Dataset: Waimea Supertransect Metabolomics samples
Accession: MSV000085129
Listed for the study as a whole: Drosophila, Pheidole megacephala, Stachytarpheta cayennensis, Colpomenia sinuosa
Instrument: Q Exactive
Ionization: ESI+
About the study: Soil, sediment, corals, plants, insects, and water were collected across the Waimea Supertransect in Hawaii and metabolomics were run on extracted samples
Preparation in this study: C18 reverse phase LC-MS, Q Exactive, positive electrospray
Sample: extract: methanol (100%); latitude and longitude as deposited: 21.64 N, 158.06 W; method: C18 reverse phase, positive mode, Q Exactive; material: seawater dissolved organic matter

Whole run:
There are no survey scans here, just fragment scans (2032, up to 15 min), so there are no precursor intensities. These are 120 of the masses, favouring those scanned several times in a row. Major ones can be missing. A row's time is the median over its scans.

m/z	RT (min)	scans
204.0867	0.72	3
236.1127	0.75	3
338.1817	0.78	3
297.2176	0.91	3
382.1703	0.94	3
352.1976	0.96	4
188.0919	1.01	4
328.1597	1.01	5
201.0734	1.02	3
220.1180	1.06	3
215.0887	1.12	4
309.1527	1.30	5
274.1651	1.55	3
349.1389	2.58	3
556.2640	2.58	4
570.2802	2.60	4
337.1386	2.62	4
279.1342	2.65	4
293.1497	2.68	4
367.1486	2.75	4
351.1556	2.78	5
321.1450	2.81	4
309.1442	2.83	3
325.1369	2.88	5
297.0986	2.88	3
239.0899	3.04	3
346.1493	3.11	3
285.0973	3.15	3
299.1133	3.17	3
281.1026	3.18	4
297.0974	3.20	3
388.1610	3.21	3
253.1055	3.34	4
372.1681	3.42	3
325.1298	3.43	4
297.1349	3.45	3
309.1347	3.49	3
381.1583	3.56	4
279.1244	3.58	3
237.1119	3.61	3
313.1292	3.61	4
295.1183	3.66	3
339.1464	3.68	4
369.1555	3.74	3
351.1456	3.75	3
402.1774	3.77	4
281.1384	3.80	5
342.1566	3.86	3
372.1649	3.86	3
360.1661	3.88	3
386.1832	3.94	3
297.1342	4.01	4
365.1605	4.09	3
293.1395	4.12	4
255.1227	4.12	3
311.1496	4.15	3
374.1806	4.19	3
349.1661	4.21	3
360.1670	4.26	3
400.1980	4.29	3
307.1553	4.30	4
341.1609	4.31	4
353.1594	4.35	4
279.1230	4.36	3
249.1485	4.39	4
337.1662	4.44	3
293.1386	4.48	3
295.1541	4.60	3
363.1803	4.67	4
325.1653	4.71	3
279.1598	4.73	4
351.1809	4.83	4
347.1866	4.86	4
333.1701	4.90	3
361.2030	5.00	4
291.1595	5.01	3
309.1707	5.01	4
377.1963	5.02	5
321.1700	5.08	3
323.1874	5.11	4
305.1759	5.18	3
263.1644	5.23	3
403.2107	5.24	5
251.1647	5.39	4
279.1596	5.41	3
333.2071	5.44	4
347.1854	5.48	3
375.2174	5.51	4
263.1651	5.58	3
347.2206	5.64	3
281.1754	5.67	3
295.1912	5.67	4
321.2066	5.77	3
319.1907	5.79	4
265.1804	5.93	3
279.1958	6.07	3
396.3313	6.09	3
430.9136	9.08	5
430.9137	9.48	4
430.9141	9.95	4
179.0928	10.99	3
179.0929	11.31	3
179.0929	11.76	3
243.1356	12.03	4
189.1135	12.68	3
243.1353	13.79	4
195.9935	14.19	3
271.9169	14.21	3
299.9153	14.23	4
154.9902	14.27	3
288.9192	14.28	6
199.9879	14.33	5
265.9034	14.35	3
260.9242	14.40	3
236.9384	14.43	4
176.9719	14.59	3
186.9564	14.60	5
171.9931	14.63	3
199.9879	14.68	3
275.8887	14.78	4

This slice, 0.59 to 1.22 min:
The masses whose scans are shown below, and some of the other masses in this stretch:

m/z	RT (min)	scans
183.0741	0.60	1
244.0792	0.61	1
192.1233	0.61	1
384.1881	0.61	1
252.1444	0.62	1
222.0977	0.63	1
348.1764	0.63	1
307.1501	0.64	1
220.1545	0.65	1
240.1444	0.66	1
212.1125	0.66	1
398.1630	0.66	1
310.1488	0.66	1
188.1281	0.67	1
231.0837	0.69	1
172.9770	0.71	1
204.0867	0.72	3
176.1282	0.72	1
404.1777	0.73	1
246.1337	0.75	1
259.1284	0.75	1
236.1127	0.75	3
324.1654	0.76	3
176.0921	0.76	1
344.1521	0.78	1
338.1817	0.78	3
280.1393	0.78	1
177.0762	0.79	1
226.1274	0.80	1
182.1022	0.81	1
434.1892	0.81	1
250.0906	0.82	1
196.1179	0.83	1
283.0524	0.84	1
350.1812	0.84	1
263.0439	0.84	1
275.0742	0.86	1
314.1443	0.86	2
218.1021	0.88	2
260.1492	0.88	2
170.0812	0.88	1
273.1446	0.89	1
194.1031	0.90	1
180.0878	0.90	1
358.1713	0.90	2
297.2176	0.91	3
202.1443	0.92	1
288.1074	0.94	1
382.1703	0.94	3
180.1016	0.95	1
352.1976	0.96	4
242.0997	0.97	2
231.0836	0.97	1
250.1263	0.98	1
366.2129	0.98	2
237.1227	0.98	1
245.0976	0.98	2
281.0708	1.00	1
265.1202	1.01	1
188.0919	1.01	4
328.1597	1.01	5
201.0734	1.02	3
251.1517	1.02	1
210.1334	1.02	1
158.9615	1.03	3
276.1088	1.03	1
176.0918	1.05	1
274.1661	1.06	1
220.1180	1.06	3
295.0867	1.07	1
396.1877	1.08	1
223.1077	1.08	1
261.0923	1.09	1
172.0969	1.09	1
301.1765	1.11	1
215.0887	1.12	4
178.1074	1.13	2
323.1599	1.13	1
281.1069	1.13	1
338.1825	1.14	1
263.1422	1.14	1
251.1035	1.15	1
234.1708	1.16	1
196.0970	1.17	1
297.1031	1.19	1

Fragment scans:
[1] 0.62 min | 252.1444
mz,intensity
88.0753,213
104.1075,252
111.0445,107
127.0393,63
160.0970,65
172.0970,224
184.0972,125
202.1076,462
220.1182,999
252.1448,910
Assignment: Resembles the [M+H]+ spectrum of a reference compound (CC(CO)NC(C=O)C(O)C(O)C(O)CO, m/z 238.1285); the precursor differs by +CH2. (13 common, 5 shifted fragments) So [M+H]+ of C10H21NO6. The scaffold is a hypothesis.
Peak formulas, by exact mass:
88.0753 C4H10NO+ loss of C6H12O5
111.0445 C6H7O2+
127.0393 C6H7O3+
172.0970 C8H14NO3+
184.0972 C9H14NO3+
202.1076 C9H16NO4+
220.1182 C9H18NO5+ loss of CH4O
252.1448 precursor

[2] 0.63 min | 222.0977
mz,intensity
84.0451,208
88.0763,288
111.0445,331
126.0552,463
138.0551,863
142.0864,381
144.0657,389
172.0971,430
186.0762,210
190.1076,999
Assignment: C8H16NO6+; most likely C8H15NO6 as [M+H]+. No structure assigned.
Peak formulas, by exact mass:
84.0451 C4H6NO+ loss of C4H10O5
88.0763 C4H10NO+ loss of C4H6O5
111.0445 C6H7O2+
126.0552 C6H8NO2+
138.0551 C7H8NO2+
142.0864 C7H12NO2+ loss of CH4O4
144.0657 C6H10NO3+ loss of C2H6O3
186.0762 C8H12NO4+ loss of 2 H2O

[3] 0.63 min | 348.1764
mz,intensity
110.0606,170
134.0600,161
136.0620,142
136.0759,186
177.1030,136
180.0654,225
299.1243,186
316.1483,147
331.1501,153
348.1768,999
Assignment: Ion formula probably C14H26N3O7+. Another ion of the same compound would help confirm this.
Peak formulas, by exact mass:
110.0606 C6H8NO+
134.0600 C8H8NO+
136.0620 C4H10NO4+
136.0759 C8H10NO+
177.1030 C10H13N2O+
180.0654 C9H10NO3+
299.1243 C13H19N2O6+
331.1501 C14H23N2O7+ loss of NH3
348.1768 precursor

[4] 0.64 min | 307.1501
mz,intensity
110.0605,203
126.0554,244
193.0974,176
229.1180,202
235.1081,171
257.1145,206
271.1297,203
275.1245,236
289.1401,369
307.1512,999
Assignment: Ion formula probably C12H23N2O7+.
Peak formulas, by exact mass:
110.0605 C6H8NO+ loss of C6H15NO6
126.0554 C6H8NO2+ loss of C6H15NO5
193.0974 C10H13N2O2+
235.1081 C12H15N2O3+
257.1145 C11H17N2O5+
271.1297 C12H19N2O5+ loss of 2 H2O
275.1245 C11H19N2O6+ loss of CH4O
289.1401 C12H21N2O6+ loss of H2O
307.1512 precursor

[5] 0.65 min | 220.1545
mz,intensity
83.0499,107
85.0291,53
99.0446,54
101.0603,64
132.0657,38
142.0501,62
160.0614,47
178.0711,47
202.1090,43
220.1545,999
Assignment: C10H22NO4+; most likely C10H21NO4 as [M+H]+. No structure assigned.
Peak formulas, by exact mass:
83.0499 C5H7O+
85.0291 C4H5O2+
99.0446 C5H7O2+
101.0603 C5H9O2+ loss of C5H13NO2
132.0657 C5H10NO3+ loss of C5H12O
220.1545 precursor

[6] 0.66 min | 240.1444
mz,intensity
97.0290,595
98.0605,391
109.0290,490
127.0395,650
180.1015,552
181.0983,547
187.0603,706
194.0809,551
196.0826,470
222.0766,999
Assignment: Ion formula probably C9H22NO6+. Another ion of the same compound would help confirm this.

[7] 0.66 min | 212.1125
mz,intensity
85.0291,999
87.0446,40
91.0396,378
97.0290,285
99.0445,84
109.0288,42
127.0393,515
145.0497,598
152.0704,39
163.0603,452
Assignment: Tentatively Methyl beta-galactoside, COC1OC(CO)C(O)C(O)C1O or a related isomer (C7H14O6, [M+NH4]+). Class: Organooxygen compounds.
Peak formulas, by exact mass:
85.0291 C4H5O2+
91.0396 C3H7O3+ loss of C4H11NO3
97.0290 C5H5O2+
99.0445 C5H7O2+
109.0288 C6H5O2+
127.0393 C6H7O3+
145.0497 C6H9O4+
163.0603 C6H11O5+

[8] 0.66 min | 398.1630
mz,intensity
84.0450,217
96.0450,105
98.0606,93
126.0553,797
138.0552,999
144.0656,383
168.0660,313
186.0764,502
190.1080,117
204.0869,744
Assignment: Tentatively COC1C(O)C(CO)OC(OC2C(O)C(CO)OC(O)C2NC(C)=O)C1O or a related isomer (C15H27NO11, [M+H]+). Class: Organooxygen compounds.
Peak formulas, by exact mass:
84.0450 C4H6NO+
96.0450 C5H6NO+
98.0606 C5H8NO+
126.0553 C6H8NO2+
138.0552 C7H8NO2+
144.0656 C6H10NO3+
168.0660 C8H10NO3+
186.0764 C8H12NO4+
190.1080 C8H16NO4+
204.0869 C8H14NO5+ loss of C7H14O6

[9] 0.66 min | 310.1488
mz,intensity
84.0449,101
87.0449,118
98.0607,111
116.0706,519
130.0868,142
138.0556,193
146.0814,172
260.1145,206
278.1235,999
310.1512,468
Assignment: Ion formula probably C12H24NO8+.
Peak formulas, by exact mass:
84.0449 C4H6NO+
87.0449 C4H7O2+
98.0607 C5H8NO+
116.0706 C5H10NO2+ loss of C7H14O6
130.0868 C6H12NO2+ loss of C6H12O6
138.0556 C7H8NO2+
146.0814 C6H12NO3+ loss of C6H12O5
260.1145 C11H18NO6+
278.1235 C11H20NO7+ loss of CH4O
310.1512 precursor

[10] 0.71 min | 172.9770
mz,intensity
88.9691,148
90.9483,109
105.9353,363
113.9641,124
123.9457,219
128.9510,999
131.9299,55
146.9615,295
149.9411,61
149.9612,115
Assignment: Likely inorganic or metal-containing ion.

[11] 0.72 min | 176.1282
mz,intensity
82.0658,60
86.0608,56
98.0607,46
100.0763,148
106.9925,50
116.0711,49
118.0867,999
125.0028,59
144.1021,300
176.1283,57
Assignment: C8H18NO3+; most likely C8H17NO3 as [M+H]+. No structure assigned.
Peak formulas, by exact mass:
82.0658 C5H8N+
86.0608 C4H8NO+ loss of C4H10O2
98.0607 C5H8NO+
100.0763 C5H10NO+ loss of C3H8O2
116.0711 C5H10NO2+ loss of C3H8O
118.0867 C5H12NO2+ loss of C3H6O
144.1021 C7H14NO2+ loss of CH4O
176.1283 precursor

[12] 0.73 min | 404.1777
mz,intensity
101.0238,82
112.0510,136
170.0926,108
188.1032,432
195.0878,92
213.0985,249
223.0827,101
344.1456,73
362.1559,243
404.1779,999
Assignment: Tentative formulas, best first: C15H26N5O8+ 0.65. Top candidate: [M+H]+ of C15H25N5O8. If C15H26N5O8+: assigned ions: 362.1559 C14H24N3O8+, 344.1456 C14H22N3O7+, 188.1032 C7H14N3O3+, 170.0926 C7H12N3O2+, 112.0510 C4H6N3O+, 101.0238 C4H5O3+.

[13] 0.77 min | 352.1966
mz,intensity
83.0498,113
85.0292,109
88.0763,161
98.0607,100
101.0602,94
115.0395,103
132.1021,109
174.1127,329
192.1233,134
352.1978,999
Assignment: C15H30NO8+; most likely C15H29NO8 as [M+H]+. No structure assigned. Class: Organooxygen compounds.
Peak formulas, by exact mass:
83.0498 C5H7O+
85.0292 C4H5O2+
88.0763 C4H10NO+
98.0607 C5H8NO+
101.0602 C5H9O2+
115.0395 C5H7O3+
132.1021 C6H14NO2+
174.1127 C8H16NO3+ loss of C7H14O5
192.1233 C8H18NO4+ loss of C7H12O4
352.1978 precursor

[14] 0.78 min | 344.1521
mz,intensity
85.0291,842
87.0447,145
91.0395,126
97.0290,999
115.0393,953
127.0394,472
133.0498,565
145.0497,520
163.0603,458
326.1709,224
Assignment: By mass alone: 115.0393 C5H7O3+, 97.0290 C5H5O2+, 91.0395 C3H7O3+, 87.0447 C4H7O2+, 85.0291 C4H5O2+. Tentative formulas, best first: C16H26NO5S+ 0.24.

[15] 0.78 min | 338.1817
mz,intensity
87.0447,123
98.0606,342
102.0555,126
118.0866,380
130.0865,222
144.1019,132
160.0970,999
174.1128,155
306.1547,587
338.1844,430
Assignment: Composition C14H28NO8+; not identified further. Class: Organooxygen compounds.
Peak formulas, by exact mass:
87.0447 C4H7O2+
98.0606 C5H8NO+
102.0555 C4H8NO2+
118.0866 C5H12NO2+
130.0865 C6H12NO2+
144.1019 C7H14NO2+ loss of C7H14O6
160.0970 C7H14NO3+ loss of C7H14O5
174.1128 C8H16NO3+ loss of C6H12O5
306.1547 C13H24NO7+ loss of CH4O
338.1844 precursor

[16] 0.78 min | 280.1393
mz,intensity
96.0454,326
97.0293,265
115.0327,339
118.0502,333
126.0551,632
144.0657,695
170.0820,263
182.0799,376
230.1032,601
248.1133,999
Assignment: C11H22NO7+; most likely C11H21NO7 as [M+H]+. No structure assigned.
Peak formulas, by exact mass:
96.0454 C5H6NO+
97.0293 C5H5O2+
118.0502 C4H8NO3+ loss of C7H14O4
126.0551 C6H8NO2+
144.0657 C6H10NO3+ loss of C5H12O4
170.0820 C8H12NO3+
230.1032 C10H16NO5+
248.1133 C10H18NO6+ loss of CH4O

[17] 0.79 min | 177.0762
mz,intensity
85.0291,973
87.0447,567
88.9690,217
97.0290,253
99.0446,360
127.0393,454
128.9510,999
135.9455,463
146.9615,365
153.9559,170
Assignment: Composition C7H13O5+; not identified further. May be an in-source fragment.
Peak formulas, by exact mass:
85.0291 C4H5O2+ loss of C3H8O3
87.0447 C4H7O2+ loss of C3H6O3
97.0290 C5H5O2+
99.0446 C5H7O2+ loss of C2H6O3
127.0393 C6H7O3+

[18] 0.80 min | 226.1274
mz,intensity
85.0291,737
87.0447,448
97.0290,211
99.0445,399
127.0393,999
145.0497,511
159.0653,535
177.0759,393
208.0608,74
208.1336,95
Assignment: C8H20NO6+; most likely C8H16O6 as [M+NH4]+. No structure assigned. Class: Organooxygen compounds.
Peak formulas, by exact mass:
85.0291 C4H5O2+
87.0447 C4H7O2+
97.0290 C5H5O2+
99.0445 C5H7O2+
127.0393 C6H7O3+
145.0497 C6H9O4+
159.0653 C7H11O4+
177.0759 C7H13O5+

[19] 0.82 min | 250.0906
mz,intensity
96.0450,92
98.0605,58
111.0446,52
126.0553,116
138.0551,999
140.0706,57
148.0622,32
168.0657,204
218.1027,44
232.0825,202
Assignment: Ion formula probably C7H17NNaO7+. Another ion of the same compound would help confirm this. Some main peaks are unassigned, so the spectrum may be mixed.

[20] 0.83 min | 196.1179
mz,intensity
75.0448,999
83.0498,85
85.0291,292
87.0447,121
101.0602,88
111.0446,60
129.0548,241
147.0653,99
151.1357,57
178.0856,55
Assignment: Composition C7H18NO5+; not identified further. Class: Organooxygen compounds.
Peak formulas, by exact mass:
75.0448 C3H7O2+ loss of C4H11NO3
83.0498 C5H7O+
85.0291 C4H5O2+
87.0447 C4H7O2+
101.0602 C5H9O2+
111.0446 C6H7O2+
129.0548 C6H9O3+
147.0653 C6H11O4+

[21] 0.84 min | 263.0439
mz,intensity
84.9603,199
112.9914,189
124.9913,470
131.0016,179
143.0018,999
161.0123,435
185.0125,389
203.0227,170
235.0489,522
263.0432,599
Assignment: Reads as calcium adduct ion (CaC8H15O7+).

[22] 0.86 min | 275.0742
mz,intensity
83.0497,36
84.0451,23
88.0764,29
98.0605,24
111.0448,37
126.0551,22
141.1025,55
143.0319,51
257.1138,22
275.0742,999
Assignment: Neutral losses: C5H8O4 to 143.0319. By mass alone: 111.0448 C6H7O2+, 88.0764 C4H10NO+, 84.0451 C4H6NO+, 83.0497 C5H7O+.

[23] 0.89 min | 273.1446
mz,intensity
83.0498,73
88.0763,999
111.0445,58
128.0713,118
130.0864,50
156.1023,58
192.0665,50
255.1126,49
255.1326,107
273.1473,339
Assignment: C12H21N2O5+; most likely C12H20N2O5 as [M+H]+. No structure assigned.
Peak formulas, by exact mass:
83.0498 C5H7O+ loss of C7H14N2O4
88.0763 C4H10NO+ loss of C8H11NO4
111.0445 C6H7O2+ loss of C6H14N2O3
128.0713 C6H10NO2+ loss of C6H11NO3
130.0864 C6H12NO2+ loss of C6H9NO3
156.1023 C8H14NO2+ loss of C4H7NO3
192.0665 C10H10NO3+
273.1473 precursor

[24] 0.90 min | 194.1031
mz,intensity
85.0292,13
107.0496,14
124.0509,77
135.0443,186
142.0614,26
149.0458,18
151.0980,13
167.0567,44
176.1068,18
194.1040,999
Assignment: C8H12N5O+; most likely C8H11N5O as [M+H]+. No structure assigned.
Candidates for C8H11N5O [M+H]+, with the chance of each:
2-(dimethylamino)-9-methyl-1H-purin-6-one, CN(C)c1nc2c(ncn2C)c(=O)[nH]1, p=0.16
CN(C)c1nc(O)c2c(ncn2C)n1, p=0.07
2-(dimethylamino)-3-methyl-7H-purin-6-one, CN(C)c1nc(=O)c2[nH]cnc2n1C, p=0.04
not listed, p=0.73
Peak formulas, by exact mass:
124.0509 C5H6N3O+ loss of C3H6N2
135.0443 C6H5N3O+•
149.0458 C6H5N4O+ loss of C2H7N
151.0980 C7H11N4+ loss of HNCO
194.1040 precursor

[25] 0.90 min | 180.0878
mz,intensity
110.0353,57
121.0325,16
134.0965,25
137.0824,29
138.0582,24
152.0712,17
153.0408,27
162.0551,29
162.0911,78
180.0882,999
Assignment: C7H10N5O+; most likely C7H9N5O as [M+H]+. No structure assigned.

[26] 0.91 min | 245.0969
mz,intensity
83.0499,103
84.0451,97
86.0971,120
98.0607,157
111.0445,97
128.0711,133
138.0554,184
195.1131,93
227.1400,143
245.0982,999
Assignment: By mass alone: 98.0607 C5H8NO+, 86.0971 C5H12N+, 84.0451 C4H6NO+, 83.0499 C5H7O+.

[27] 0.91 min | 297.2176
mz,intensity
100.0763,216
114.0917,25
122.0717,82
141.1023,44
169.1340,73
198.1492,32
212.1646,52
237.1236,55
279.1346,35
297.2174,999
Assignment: By mass alone: 100.0763 C5H10NO+.

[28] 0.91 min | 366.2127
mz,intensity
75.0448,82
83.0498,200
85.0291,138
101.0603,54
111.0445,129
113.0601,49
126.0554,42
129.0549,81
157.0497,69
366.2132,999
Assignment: Ion formula probably C16H32NO8+.
Peak formulas, by exact mass:
75.0448 C3H7O2+
83.0498 C5H7O+
85.0291 C4H5O2+
101.0603 C5H9O2+
111.0445 C6H7O2+
113.0601 C6H9O2+
126.0554 C6H8NO2+
129.0549 C6H9O3+
157.0497 C7H9O4+
366.2132 precursor

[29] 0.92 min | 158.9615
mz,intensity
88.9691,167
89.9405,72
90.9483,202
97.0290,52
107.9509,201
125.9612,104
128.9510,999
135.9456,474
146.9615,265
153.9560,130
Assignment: Likely salt cluster ion.

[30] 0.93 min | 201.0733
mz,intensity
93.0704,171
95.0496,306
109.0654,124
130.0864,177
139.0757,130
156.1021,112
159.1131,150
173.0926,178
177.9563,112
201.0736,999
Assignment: Likely inorganic or metal-containing ion. This scan alone may not settle the call.

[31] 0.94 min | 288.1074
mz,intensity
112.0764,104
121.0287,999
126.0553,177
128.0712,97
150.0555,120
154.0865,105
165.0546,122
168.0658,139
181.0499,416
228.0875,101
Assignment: Composition C12H18NO7+; not identified further.
Peak formulas, by exact mass:
112.0764 C6H10NO+ loss of C6H8O6
121.0287 C7H5O2+ loss of C5H13NO5
126.0553 C6H8NO2+ loss of C6H10O5
128.0712 C6H10NO2+ loss of C6H8O5
150.0555 C8H8NO2+ loss of C4H10O5
154.0865 C8H12NO2+ loss of C4H6O5
165.0546 C9H9O3+ loss of C3H9NO4
168.0658 C8H10NO3+ loss of C4H8O4
181.0499 C9H9O4+ loss of C3H9NO3
228.0875 C10H14NO5+ loss of C2H4O2

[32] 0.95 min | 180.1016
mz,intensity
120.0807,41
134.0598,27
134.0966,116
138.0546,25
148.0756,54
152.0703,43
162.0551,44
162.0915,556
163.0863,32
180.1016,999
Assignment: C10H14NO2+; most likely C10H13NO2 as [M+H]+. No structure assigned.
Candidates for C10H13NO2 [M+H]+, with the chance of each:
fusaric acid, CCCCc1ccc(C(=O)O)nc1, p=0.10
3-(5-ethyl-2-pyridinyl)propanoic acid, CCc1ccc(CCC(=O)O)nc1, p=0.04
not listed, p=0.86
Peak formulas, by exact mass:
120.0807 C8H10N+ loss of C2H4O2
134.0598 C8H8NO+ loss of C2H6O
134.0966 C9H12N+ loss of CH2O2
138.0546 C7H8NO2+ loss of C3H6
148.0756 C9H10NO+ loss of CH4O
162.0915 C10H12NO+ loss of H2O
180.1016 precursor

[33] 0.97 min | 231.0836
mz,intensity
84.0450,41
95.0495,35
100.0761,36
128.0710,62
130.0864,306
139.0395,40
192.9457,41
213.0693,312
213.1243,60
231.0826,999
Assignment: Not annotated.

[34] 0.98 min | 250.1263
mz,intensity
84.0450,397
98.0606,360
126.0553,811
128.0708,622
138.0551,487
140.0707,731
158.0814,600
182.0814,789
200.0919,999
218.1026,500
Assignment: By mass alone: 98.0606 C5H8NO+, 84.0450 C4H6NO+.

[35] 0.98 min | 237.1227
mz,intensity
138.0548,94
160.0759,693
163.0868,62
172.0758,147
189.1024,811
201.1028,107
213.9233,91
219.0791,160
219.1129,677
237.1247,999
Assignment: Composition C12H17N2O3+; not identified further.
Peak formulas, by exact mass:
138.0548 C7H8NO2+ loss of C5H9NO
160.0759 C10H10NO+ loss of C2H7NO2
163.0868 C9H11N2O+ loss of C3H6O2
172.0758 C11H10NO+
189.1024 C11H13N2O+ loss of CH4O2
201.1028 C12H13N2O+ loss of 2 H2O
219.1129 C12H15N2O2+ loss of H2O
237.1247 precursor

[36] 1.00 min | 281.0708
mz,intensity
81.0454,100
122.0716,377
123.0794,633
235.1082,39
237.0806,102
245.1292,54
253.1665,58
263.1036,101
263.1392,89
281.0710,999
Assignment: Ion formula probably C11H13N4O3S+.
Peak formulas, by exact mass:
81.0454 C4H5N2+
122.0716 C6H8N3+ loss of C5H5NO3S
123.0794 C6H9N3+•
237.0806 C10H13N4OS+ loss of CO2
281.0710 precursor

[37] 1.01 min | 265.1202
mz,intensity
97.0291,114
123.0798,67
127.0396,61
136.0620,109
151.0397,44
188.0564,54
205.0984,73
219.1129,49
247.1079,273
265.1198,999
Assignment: By mass alone: 127.0396 C6H7O3+, 97.0291 C5H5O2+.

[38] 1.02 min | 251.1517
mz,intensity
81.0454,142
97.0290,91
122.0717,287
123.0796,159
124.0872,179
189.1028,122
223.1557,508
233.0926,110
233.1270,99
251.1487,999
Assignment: By mass alone: 124.0872 C6H10N3+, 122.0717 C6H8N3+, 81.0454 C4H5N2+.

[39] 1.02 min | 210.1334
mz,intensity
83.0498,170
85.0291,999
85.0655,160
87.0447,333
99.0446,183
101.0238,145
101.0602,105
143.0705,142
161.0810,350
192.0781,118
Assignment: C8H20NO5+; most likely C8H16O5 as [M+NH4]+. No structure assigned. Class: Organooxygen compounds.
Peak formulas, by exact mass:
83.0498 C5H7O+
85.0291 C4H5O2+
85.0655 C5H9O+
87.0447 C4H7O2+
99.0446 C5H7O2+
101.0238 C4H5O3+
101.0602 C5H9O2+
143.0705 C7H11O3+
161.0810 C7H13O4+

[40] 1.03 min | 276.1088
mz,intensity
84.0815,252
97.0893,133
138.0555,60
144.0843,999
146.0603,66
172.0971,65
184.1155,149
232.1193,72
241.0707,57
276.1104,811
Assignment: By mass alone: 84.0815 C5H10N+. Tentative formulas, best first: C12H22NO2S2+ 0.45.

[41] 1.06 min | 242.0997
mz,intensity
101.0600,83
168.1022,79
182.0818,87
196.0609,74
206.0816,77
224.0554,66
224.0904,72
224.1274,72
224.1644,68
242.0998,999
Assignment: C9H17NNaO5+; most likely C9H17NO5 as [M+Na]+. No structure assigned. Class: Organooxygen compounds. Another ion of the same compound would help confirm this.
Peak formulas, by exact mass:
101.0600 C5H9O2+ loss of C4H8NNaO3
168.1022 C9H14NO2+
182.0818 C9H12NO3+
224.0904 C9H15NNaO4+ loss of H2O
242.0998 precursor

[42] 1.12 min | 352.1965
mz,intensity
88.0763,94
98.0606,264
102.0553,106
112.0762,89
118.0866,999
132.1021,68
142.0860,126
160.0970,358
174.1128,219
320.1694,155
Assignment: C15H30NO8+; most likely C15H29NO8 as [M+H]+. No structure assigned. Class: Organooxygen compounds.
Peak formulas, by exact mass:
88.0763 C4H10NO+
98.0606 C5H8NO+
102.0553 C4H8NO2+
112.0762 C6H10NO+
118.0866 C5H12NO2+
132.1021 C6H14NO2+
142.0860 C7H12NO2+
160.0970 C7H14NO3+ loss of C8H16O5
174.1128 C8H16NO3+ loss of C7H14O5

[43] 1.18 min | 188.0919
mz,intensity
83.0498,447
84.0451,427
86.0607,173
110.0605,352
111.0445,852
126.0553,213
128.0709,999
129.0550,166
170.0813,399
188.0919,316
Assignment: Composition C8H14NO4+; not identified further. Class: Organooxygen compounds. May be an in-source fragment.
Peak formulas, by exact mass:
83.0498 C5H7O+ loss of C3H7NO3
84.0451 C4H6NO+ loss of C4H8O3
86.0607 C4H8NO+ loss of C4H6O3
110.0605 C6H8NO+ loss of C2H6O3
111.0445 C6H7O2+ loss of C2H7NO2
126.0553 C6H8NO2+ loss of C2H6O2
128.0709 C6H10NO2+ loss of C2H4O2
129.0550 C6H9O3+ loss of C2H5NO
170.0813 C8H12NO3+ loss of H2O
188.0919 precursor

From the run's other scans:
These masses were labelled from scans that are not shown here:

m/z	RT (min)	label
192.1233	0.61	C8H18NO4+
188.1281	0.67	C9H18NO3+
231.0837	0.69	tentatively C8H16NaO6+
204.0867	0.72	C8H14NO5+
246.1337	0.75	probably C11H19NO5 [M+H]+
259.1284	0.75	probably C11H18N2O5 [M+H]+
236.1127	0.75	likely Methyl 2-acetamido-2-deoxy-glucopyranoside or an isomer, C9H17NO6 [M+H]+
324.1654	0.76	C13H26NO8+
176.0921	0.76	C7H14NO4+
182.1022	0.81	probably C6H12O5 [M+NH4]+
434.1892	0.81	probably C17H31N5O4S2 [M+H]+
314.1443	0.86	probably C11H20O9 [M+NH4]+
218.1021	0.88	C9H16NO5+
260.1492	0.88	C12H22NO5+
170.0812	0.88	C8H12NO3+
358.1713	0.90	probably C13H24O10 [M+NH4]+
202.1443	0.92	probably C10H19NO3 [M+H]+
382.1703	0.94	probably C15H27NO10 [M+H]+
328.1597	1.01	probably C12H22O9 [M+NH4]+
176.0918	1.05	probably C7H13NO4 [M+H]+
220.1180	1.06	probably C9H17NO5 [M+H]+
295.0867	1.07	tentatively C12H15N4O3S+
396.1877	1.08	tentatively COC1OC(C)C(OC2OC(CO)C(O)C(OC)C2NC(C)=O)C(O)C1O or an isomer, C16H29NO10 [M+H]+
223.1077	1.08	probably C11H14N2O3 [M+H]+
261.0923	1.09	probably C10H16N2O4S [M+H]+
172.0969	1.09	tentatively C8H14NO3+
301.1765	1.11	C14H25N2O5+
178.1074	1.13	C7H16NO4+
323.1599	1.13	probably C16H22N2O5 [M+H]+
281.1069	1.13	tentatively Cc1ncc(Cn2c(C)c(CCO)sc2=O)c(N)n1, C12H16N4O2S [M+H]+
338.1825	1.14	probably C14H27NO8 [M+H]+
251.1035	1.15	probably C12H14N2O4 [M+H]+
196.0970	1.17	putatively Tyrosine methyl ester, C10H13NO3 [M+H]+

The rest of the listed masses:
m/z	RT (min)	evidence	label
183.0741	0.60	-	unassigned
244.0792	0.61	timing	probably [M+Na]+ of the molecule that gives 222.0977 (C8H15NO6)
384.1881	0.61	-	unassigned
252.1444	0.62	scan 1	probably C10H21NO6 [M+H]+
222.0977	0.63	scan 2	probably C8H15NO6 [M+H]+
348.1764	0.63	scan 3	tentatively C14H26N3O7+
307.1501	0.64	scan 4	tentatively C12H23N2O7+
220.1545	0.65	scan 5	probably C10H21NO4 [M+H]+
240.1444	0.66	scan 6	tentatively C9H22NO6+
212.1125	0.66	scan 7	tentatively Methyl beta-galactoside or an isomer, C7H14O6 [M+NH4]+
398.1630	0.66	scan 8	tentatively COC1C(O)C(CO)OC(OC2C(O)C(CO)OC(O)C2NC(C)=O)C1O or an isomer, C15H27NO11 [M+H]+
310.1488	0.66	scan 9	tentatively C12H24NO8+
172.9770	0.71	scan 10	probably an inorganic or metal-containing ion
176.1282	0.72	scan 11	probably C8H17NO3 [M+H]+
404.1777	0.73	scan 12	unassigned
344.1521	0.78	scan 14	unassigned
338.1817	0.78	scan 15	C14H28NO8+
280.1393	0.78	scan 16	probably C11H21NO7 [M+H]+
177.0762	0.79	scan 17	C7H13O5+
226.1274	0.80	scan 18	probably C8H16O6 [M+NH4]+
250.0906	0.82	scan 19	tentatively C7H17NNaO7+ (the spectrum may be mixed)
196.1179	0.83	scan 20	C7H18NO5+
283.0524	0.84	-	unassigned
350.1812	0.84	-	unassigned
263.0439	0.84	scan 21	probably a calcium adduct ion
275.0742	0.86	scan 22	unassigned
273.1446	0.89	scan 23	probably C12H20N2O5 [M+H]+
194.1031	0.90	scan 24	probably C8H11N5O [M+H]+
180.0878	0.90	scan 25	probably C7H9N5O [M+H]+
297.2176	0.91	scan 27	unassigned
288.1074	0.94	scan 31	C12H18NO7+
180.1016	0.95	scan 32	probably C10H13NO2 [M+H]+
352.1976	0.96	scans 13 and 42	probably C15H29NO8 [M+H]+
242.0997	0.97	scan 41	probably C9H17NO5 [M+Na]+
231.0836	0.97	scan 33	unassigned
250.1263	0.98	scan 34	unassigned
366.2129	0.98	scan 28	tentatively C16H32NO8+
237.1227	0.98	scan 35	C12H17N2O3+
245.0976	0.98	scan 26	unassigned
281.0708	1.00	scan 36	tentatively C11H13N4O3S+
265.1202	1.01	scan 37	unassigned
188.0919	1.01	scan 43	C8H14NO4+
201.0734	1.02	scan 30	probably an inorganic or metal-containing ion
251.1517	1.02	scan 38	unassigned
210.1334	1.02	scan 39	probably C8H16O5 [M+NH4]+
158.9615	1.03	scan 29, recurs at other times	probably a salt cluster ion (perhaps background, or a peak's tail)
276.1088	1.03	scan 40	unassigned
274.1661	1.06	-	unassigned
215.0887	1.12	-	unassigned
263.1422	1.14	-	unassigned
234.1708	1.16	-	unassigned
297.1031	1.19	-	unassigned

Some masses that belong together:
- At 0.63 min, 2 masses probably come from one molecule, C8H15NO6: 222.0977 [M+H]+ and 244.0792 [M+Na]+.